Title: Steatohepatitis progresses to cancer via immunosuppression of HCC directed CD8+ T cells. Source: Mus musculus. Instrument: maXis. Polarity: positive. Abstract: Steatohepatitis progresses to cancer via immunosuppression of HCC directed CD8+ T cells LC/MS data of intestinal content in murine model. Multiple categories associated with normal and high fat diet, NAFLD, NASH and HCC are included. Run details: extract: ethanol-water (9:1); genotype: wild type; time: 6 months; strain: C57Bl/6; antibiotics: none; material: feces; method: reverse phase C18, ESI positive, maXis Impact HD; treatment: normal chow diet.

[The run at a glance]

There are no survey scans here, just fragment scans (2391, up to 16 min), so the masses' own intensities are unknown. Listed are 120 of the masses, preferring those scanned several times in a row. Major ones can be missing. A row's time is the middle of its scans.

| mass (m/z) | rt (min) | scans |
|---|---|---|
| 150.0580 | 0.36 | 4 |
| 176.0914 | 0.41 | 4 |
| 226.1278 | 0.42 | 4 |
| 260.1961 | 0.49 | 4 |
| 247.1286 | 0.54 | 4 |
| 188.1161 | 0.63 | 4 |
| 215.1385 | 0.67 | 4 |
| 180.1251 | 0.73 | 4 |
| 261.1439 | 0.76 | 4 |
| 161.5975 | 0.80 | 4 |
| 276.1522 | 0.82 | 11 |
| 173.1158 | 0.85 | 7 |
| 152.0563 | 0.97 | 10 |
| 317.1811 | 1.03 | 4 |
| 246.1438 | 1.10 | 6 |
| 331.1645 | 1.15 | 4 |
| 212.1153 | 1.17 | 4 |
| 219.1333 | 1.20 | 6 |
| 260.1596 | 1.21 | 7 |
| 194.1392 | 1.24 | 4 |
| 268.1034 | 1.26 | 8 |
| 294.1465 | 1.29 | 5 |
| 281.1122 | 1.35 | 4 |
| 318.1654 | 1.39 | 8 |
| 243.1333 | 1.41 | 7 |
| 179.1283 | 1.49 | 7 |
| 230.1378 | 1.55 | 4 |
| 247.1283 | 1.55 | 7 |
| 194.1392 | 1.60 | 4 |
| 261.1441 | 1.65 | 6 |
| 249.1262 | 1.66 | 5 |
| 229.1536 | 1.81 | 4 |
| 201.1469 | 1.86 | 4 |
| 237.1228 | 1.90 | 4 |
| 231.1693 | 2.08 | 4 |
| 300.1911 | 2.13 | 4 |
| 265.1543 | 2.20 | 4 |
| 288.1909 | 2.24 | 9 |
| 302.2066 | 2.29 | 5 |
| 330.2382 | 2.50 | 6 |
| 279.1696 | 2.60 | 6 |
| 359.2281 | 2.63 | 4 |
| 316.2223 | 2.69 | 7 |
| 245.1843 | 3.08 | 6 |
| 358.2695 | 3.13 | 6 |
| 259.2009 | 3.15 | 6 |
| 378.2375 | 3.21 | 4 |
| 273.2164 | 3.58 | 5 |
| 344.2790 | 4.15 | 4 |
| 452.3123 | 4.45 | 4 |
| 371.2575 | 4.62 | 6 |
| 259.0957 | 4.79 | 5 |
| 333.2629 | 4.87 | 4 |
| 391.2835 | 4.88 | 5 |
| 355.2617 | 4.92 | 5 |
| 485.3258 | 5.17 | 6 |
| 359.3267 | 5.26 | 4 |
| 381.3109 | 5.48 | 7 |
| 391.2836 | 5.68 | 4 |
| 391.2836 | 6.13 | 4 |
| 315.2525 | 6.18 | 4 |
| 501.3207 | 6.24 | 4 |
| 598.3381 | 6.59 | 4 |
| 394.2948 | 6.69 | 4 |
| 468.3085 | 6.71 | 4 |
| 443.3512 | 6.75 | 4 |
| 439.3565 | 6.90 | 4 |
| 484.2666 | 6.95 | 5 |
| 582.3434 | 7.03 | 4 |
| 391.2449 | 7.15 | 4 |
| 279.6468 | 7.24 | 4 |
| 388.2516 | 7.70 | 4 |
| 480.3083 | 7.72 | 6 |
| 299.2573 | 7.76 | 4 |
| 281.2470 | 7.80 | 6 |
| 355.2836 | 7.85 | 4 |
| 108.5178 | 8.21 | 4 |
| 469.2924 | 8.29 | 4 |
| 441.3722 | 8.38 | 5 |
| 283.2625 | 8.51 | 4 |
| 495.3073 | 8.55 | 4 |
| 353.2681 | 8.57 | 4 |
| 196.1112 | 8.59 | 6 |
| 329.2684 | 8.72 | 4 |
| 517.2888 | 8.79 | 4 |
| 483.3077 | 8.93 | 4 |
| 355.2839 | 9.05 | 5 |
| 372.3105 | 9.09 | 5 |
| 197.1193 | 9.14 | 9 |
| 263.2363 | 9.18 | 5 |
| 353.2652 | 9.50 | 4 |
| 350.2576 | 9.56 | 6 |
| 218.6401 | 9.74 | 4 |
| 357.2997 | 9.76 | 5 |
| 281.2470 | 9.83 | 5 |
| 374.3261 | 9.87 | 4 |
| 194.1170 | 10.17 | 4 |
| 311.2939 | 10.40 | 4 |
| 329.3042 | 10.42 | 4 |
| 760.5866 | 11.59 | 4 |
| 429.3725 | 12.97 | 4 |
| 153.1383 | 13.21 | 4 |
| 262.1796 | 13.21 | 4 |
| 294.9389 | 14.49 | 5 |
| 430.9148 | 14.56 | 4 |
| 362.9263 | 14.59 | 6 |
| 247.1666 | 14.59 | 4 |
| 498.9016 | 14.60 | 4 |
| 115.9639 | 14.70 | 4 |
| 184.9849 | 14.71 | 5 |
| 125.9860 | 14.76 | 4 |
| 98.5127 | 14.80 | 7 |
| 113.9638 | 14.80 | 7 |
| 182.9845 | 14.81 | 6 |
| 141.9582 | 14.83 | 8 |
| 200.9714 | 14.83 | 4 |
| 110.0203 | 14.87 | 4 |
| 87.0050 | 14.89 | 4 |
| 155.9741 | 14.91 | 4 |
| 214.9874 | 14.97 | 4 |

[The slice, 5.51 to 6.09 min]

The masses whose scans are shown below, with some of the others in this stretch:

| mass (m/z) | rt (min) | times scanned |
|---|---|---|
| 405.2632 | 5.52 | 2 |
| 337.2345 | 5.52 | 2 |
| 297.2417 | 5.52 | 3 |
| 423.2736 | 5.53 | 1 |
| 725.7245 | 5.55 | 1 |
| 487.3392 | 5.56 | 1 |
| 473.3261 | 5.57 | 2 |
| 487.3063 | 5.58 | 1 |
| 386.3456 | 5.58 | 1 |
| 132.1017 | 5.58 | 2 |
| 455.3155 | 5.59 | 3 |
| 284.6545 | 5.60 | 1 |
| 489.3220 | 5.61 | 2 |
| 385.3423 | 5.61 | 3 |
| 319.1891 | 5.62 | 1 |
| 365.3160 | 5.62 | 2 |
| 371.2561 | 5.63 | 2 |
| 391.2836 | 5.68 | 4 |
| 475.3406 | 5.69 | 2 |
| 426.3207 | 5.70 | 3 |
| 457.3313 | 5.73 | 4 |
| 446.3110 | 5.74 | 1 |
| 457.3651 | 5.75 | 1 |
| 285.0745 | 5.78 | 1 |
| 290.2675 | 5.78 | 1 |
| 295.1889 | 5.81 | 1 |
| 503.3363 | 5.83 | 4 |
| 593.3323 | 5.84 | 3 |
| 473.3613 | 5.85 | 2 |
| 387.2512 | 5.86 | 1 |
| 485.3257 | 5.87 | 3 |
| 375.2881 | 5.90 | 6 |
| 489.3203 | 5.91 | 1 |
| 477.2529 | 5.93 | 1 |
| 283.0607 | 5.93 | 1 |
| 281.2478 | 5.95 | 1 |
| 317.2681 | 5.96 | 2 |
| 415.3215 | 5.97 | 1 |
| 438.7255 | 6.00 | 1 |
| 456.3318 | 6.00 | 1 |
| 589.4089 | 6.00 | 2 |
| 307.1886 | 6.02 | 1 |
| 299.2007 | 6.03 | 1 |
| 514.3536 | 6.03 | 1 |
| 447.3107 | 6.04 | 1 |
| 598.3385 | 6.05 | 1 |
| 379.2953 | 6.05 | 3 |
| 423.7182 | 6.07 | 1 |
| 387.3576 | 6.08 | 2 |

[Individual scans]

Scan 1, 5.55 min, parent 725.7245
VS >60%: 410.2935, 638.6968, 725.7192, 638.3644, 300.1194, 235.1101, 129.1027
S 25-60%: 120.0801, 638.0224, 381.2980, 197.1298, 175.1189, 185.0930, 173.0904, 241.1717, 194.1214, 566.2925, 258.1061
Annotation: Low-mass fragments fit 129.1027 C6H13N2O+, 120.0801 C8H10N+. Often a marker: 120.0801 (phenylalanine immonium); isomers are possible. No confident formula. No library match.

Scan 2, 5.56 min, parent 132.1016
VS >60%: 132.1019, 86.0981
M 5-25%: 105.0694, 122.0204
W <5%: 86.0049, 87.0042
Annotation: Composition C6H14NO2+; not identified further.

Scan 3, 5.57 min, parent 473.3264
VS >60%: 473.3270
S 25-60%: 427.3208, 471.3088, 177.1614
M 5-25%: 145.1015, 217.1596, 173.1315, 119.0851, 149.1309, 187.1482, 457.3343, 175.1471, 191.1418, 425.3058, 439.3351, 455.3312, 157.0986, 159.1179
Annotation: Best ion formula, uncertain: C29H45O5+.
Annotated peaks: m/z 473.3270 C29H45O5+ (precursor); m/z 427.3208 C28H43O3+ (CH2O2 lost); m/z 425.3058 C28H41O3+ (CH4O2 lost); m/z 217.1596 C15H21O+; m/z 191.1418 C13H19O+; m/z 187.1482 C14H19+; m/z 175.1471 C13H19+; m/z 173.1315 C13H17+; m/z 145.1015 C11H13+; m/z 119.0851 C9H11+

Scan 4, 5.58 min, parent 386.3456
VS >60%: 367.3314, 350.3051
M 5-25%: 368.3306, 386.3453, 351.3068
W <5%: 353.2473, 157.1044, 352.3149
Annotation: Best ion formula, uncertain: C22H45N2O3+. What was isolated is the M+1 isotope of that ion.

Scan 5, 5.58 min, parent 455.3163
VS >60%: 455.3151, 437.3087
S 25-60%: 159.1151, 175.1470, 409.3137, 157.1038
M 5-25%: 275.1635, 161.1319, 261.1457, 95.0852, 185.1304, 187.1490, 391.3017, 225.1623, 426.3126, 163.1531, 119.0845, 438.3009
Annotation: Best ion formula, uncertain: C29H43O4+. This scan alone may not settle the call.

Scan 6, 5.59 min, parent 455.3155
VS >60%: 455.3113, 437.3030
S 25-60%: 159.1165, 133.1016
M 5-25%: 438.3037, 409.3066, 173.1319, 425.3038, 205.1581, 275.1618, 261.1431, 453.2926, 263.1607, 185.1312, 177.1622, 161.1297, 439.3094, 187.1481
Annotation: Neutral losses: CH2O to 425.3038. Low-mass fragments fit 173.1319 C13H17+, 159.1165 C12H15+, 133.1016 C10H13+. No confident formula. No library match.

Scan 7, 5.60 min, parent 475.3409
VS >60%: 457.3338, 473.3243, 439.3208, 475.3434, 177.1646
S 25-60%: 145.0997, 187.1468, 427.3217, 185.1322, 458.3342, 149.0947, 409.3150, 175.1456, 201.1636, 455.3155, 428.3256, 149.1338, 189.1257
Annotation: C29H47O5+; most likely C29H46O5 as [M+H]+. No structure assigned.

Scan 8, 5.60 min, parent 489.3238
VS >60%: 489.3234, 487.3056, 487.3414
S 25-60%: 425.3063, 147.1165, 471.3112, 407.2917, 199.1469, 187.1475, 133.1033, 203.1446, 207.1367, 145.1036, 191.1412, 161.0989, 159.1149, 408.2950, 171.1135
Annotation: Neutral losses: CH2O2 + H2O to 425.3063. Low-mass fragments fit 147.1165 C11H15+. No confident formula. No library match.

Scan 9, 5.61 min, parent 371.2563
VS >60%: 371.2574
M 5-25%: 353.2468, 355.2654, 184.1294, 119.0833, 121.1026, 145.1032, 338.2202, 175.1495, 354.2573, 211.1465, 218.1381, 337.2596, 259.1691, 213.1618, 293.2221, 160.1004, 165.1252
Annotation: Composition C24H35O3+; not identified further. This scan alone may not settle the call.

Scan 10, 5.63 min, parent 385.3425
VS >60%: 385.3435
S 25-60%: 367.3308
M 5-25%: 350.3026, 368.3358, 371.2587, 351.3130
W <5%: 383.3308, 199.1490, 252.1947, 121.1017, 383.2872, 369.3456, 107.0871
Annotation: C22H45N2O3+; most likely C22H44N2O3 as [M+H]+. No structure assigned.
Annotated peaks: m/z 385.3435 C22H45N2O3+ (precursor); m/z 367.3308 C22H43N2O2+ (H2O lost); m/z 350.3026 C22H40NO2+ (H2O + NH3 lost); m/z 199.1490 C15H19+; m/z 121.1017 C9H13+

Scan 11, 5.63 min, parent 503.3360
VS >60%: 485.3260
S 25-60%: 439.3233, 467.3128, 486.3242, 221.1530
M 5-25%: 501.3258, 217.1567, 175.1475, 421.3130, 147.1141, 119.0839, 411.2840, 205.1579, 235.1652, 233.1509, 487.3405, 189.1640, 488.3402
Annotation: Composition C30H47O6+; not identified further. This scan alone may not settle the call.

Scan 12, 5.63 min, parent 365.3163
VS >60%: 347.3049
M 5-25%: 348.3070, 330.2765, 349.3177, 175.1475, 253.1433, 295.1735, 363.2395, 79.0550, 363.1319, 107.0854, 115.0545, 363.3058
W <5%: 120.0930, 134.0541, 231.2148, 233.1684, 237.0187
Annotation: Best ion formula, uncertain: C22H41N2O2+.
Annotated peaks: m/z 347.3049 C22H39N2O+ (H2O lost); m/z 330.2765 C22H36NO+ (H2O + NH3 lost); m/z 175.1475 C13H19+; m/z 115.0545 C9H7+; m/z 107.0854 C8H11+; m/z 79.0550 C6H7+

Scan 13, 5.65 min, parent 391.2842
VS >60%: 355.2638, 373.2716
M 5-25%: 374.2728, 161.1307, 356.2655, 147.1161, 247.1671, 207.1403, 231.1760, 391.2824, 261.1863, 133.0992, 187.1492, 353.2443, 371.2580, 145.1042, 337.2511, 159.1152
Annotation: Composition C24H39O4+; not identified further. This scan alone may not settle the call.
Annotated peaks: m/z 391.2824 C24H39O4+ (precursor); m/z 373.2716 C24H37O3+ (H2O lost); m/z 355.2638 C24H35O2+ (2 H2O lost); m/z 337.2511 C24H33O+ (3 H2O lost); m/z 147.1161 C11H15+
Possible structures for C24H38O4 [M+H]+ (probability): 7alpha-hydroxy-3-oxo-5beta-cholan-24-oate, CC(CCC(=O)O)C1CCC2C3C(O)CC4CC(=O)CCC4(C)C3CCC12C: 0.06; 3a,7k-chenodeoxy-cholic-acid, CC(CCC(=O)O)C1CCC2C3C(=O)CC4CC(O)CCC4(C)C3CCC12C: 0.06; 12alpha-hydroxy-3-oxo-5beta-cholan-24-oate, CC(CCC(=O)O)C1CCC2C3CCC4CC(=O)CCC4(C)C3CC(O)C12C: 0.05; 3beta-Hydroxy-11-oxo-5beta-cholan-24-oic Acid, CC(CCC(=O)O)C1CCC2C3CCC4CC(O)CCC4(C)C3C(=O)CC12C: 0.04; not listed: 0.79

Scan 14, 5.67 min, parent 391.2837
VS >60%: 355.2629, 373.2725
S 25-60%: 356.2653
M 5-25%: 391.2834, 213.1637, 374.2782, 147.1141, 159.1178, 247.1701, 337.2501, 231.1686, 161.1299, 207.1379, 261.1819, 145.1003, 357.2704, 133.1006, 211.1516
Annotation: Composition C24H39O4+; not identified further. Likely class: Steroids and steroid derivatives.
Annotated peaks: m/z 391.2834 C24H39O4+ (precursor); m/z 373.2725 C24H37O3+ (H2O lost); m/z 355.2629 C24H35O2+ (2 H2O lost); m/z 337.2501 C24H33O+ (3 H2O lost); m/z 247.1701 C16H23O2+; m/z 213.1637 C16H21+; m/z 207.1379 C13H19O2+; m/z 145.1003 C11H13+; m/z 133.1006 C10H13+
Possible structures (probability): 3beta-Hydroxy-11-oxo-5beta-cholan-24-oic Acid, CC(CCC(=O)O)C1CCC2C3CCC4CC(O)CCC4(C)C3C(=O)CC12C as [M+H]+: 0.06; cholic acid, CC(CCC(=O)O)C1CCC2C3C(O)CC4CC(O)CCC4(C)C3CC(O)C12C as [M+H-H2O]+: 0.04; 3a,7k-chenodeoxy-cholic-acid, CC(CCC(=O)O)C1CCC2C3C(=O)CC4CC(O)CCC4(C)C3CCC12C as [M+H]+: 0.04; not listed: 0.86

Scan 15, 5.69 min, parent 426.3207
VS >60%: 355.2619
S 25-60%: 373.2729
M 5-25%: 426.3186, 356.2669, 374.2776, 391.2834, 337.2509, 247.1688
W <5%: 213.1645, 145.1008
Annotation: Level 2: cholic acid | C24H40O5 | [M+NH4]+ | CC(CCC(=O)O)C1CCC2C3C(O)CC4CC(O)CCC4(C)C3CC(O)C12C. Compound class: Steroids and steroid derivatives.
Annotated peaks: m/z 426.3186 C24H44NO5+ (precursor); m/z 391.2834 C24H39O4+ (H2O + NH3 lost); m/z 373.2729 C24H37O3+ (2 H2O + NH3 lost); m/z 355.2619 C24H35O2+; m/z 337.2509 C24H33O+; m/z 213.1645 C16H21+; m/z 145.1008 C11H13+

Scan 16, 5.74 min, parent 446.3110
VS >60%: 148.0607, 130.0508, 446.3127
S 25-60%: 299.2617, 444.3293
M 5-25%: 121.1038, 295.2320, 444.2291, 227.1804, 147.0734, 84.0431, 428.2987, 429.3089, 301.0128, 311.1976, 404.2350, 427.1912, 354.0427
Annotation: Best ion formula, uncertain: C23H44NO7+.

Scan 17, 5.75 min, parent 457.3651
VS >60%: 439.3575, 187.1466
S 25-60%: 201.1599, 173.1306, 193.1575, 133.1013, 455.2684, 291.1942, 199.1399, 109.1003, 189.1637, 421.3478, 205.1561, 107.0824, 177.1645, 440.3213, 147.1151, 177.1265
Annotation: Composition C30H49O3+; not identified further.

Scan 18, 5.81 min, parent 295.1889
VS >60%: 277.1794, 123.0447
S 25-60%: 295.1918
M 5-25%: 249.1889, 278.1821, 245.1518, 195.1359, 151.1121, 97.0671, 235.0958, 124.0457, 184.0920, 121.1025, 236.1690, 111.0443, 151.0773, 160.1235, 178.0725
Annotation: Composition C17H27O4+; not identified further.
Annotated peaks: m/z 295.1918 C17H27O4+ (precursor); m/z 277.1794 C17H25O3+ (H2O lost); m/z 245.1518 C16H21O2+; m/z 151.1121 C10H15O+; m/z 123.0447 C7H7O2+; m/z 111.0443 C6H7O2+
Possible structures for C17H26O4 [M+H]+ (probability): 11-(3,4-dihydroxyphenyl)undecanoic acid, O=C(O)CCCCCCCCCCc1ccc(O)c(O)c1: 0.10; 2-decyl-4,6-dihydroxybenzoic acid, CCCCCCCCCCc1cc(O)cc(O)c1C(=O)O: 0.07; 11-(2,5-dihydroxyphenyl)undecanoic acid, O=C(O)CCCCCCCCCCc1cc(O)ccc1O: 0.05; not listed: 0.78

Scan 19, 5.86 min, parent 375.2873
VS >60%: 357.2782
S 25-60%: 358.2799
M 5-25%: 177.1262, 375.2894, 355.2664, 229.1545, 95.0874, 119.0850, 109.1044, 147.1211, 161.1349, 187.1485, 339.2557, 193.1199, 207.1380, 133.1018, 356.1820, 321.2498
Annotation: Composition C24H39O3+; not identified further. Likely class: Steroids and steroid derivatives.
Annotated peaks: m/z 375.2894 C24H39O3+ (precursor); m/z 357.2782 C24H37O2+ (H2O lost); m/z 207.1380 C13H19O2+; m/z 187.1485 C14H19+; m/z 177.1262 C12H17O+; m/z 133.1018 C10H13+; m/z 119.0850 C9H11+

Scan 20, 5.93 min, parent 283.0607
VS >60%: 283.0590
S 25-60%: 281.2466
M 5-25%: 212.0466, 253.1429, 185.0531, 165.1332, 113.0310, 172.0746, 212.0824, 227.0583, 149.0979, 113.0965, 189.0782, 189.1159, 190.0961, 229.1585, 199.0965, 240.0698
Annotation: No confident formula. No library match.

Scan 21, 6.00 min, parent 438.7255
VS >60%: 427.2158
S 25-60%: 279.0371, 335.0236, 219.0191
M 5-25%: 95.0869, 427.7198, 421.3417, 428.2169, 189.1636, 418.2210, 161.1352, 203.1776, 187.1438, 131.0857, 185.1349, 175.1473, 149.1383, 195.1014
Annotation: Low-mass fragments fit 131.0857 C10H11+. No confident formula. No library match.

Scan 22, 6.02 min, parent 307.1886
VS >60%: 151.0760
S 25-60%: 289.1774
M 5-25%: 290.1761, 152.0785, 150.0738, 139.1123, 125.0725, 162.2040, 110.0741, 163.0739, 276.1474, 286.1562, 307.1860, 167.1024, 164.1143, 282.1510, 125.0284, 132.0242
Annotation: Best ion formula, uncertain: C18H27O4+.
Annotated peaks: m/z 151.0760 C9H11O2+; m/z 139.1123 C9H15O+
Possible structures for C18H26O4 [M+H]+ (probability): 5'-Carboxy-gamma-chromanol, Cc1c(O)cc2c(c1C)OC(C)(CCCC(C)C(=O)O)CC2: 0.14; not listed: 0.86

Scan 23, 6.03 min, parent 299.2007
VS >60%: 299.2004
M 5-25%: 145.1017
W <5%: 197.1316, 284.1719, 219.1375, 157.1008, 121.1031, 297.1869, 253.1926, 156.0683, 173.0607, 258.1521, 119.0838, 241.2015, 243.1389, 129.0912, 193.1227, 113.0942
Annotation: Best ion formula, uncertain: C20H27O2+.
Annotated peaks: m/z 299.2004 C20H27O2+ (precursor); m/z 243.1389 C16H19O2+ (C4H8 lost); m/z 219.1375 C14H19O2+ (C6H8 lost); m/z 197.1316 C15H17+; m/z 193.1227 C12H17O2+; m/z 157.1008 C12H13+; m/z 145.1017 C11H13+; m/z 129.0912 C7H13O2+

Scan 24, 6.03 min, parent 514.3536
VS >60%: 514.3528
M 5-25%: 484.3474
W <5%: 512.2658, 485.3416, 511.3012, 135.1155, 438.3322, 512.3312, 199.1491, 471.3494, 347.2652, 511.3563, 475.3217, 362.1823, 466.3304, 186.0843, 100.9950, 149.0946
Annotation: Neutral losses: HNCO to 471.3494. No confident formula. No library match.

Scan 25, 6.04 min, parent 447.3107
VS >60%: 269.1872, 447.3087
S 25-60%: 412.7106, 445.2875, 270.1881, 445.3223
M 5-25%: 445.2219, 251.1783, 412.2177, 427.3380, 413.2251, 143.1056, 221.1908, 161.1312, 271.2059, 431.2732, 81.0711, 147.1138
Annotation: Best ion formula, uncertain: C27H43O5+. Much of the strong signal is not assigned to this ion.

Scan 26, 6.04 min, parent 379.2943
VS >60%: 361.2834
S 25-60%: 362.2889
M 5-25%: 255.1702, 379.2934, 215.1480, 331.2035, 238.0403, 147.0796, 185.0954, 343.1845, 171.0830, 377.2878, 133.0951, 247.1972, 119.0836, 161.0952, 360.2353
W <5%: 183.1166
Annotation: Best ion formula, uncertain: C22H39N2O3+.
Annotated peaks: m/z 379.2934 C22H39N2O3+ (precursor); m/z 361.2834 C22H37N2O2+ (H2O lost); m/z 255.1702 C13H23N2O3+; m/z 185.0954 C13H13O+; m/z 183.1166 C14H15+; m/z 161.0952 C11H13O+; m/z 147.0796 C10H11O+

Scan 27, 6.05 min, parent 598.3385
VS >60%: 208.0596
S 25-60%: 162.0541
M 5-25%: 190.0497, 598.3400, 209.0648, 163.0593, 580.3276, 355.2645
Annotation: Ranked ion formulas (unconfirmed): C34H48NO8+, score 0.45. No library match.

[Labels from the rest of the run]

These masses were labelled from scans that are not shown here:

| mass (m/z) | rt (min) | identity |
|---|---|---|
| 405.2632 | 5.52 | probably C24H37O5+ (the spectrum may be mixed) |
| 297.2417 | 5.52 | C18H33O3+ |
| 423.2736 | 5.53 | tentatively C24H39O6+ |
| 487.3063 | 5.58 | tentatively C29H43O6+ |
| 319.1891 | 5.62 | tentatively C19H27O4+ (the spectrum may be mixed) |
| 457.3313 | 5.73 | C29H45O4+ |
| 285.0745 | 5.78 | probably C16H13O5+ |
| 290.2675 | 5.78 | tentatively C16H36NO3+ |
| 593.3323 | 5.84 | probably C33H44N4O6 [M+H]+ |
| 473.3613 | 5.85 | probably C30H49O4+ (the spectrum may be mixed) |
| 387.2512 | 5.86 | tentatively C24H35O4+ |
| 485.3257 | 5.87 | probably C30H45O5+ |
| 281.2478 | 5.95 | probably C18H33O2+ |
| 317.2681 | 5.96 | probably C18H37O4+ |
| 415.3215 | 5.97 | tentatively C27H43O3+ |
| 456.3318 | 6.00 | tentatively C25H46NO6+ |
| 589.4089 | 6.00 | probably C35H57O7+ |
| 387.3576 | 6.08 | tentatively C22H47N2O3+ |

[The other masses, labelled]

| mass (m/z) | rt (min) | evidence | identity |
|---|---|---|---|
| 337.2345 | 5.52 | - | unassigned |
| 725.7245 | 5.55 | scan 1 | unassigned |
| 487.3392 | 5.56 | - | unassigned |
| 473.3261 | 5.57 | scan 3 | tentatively C29H45O5+ |
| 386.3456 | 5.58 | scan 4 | perhaps an isotope peak of C22H45N2O3+ |
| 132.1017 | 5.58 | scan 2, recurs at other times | probably C6H14NO2+ (perhaps background, or a peak's tail) |
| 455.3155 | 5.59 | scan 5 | tentatively C29H43O4+ |
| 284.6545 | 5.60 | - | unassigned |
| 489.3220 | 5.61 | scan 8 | unassigned |
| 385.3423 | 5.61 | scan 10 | probably C22H44N2O3 [M+H]+ |
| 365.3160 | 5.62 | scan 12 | tentatively C22H41N2O2+ |
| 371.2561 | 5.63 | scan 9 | probably C24H35O3+ |
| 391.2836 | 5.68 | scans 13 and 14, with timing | probably [M+H-H2O]+ of the molecule that gives 426.3207 (putatively cholic acid) |
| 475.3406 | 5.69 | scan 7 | probably C29H46O5 [M+H]+ |
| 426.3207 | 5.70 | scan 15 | putatively cholic acid, C24H40O5 [M+NH4]+ |
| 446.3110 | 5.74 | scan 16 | tentatively C23H44NO7+ |
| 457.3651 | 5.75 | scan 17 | probably C30H49O3+ |
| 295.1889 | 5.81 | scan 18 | C17H27O4+ |
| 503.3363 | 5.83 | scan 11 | probably C30H47O6+ |
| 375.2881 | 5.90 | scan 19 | C24H39O3+ |
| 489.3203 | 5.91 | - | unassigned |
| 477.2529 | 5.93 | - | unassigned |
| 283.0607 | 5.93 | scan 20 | unassigned |
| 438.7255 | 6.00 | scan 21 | unassigned |
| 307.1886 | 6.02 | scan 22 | tentatively C18H27O4+ |
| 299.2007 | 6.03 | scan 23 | tentatively C20H27O2+ |
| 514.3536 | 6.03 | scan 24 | unassigned |
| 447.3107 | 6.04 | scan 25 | tentatively C27H43O5+ (the spectrum may be mixed) |
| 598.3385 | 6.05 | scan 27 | unassigned |
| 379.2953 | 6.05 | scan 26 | tentatively C22H39N2O3+ |
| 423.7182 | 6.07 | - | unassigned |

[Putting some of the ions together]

- At 5.70 min, 2 masses probably come from one molecule, putatively cholic acid (C24H40O5): 426.3207 [M+NH4]+ and 391.2836 [M+H-H2O]+.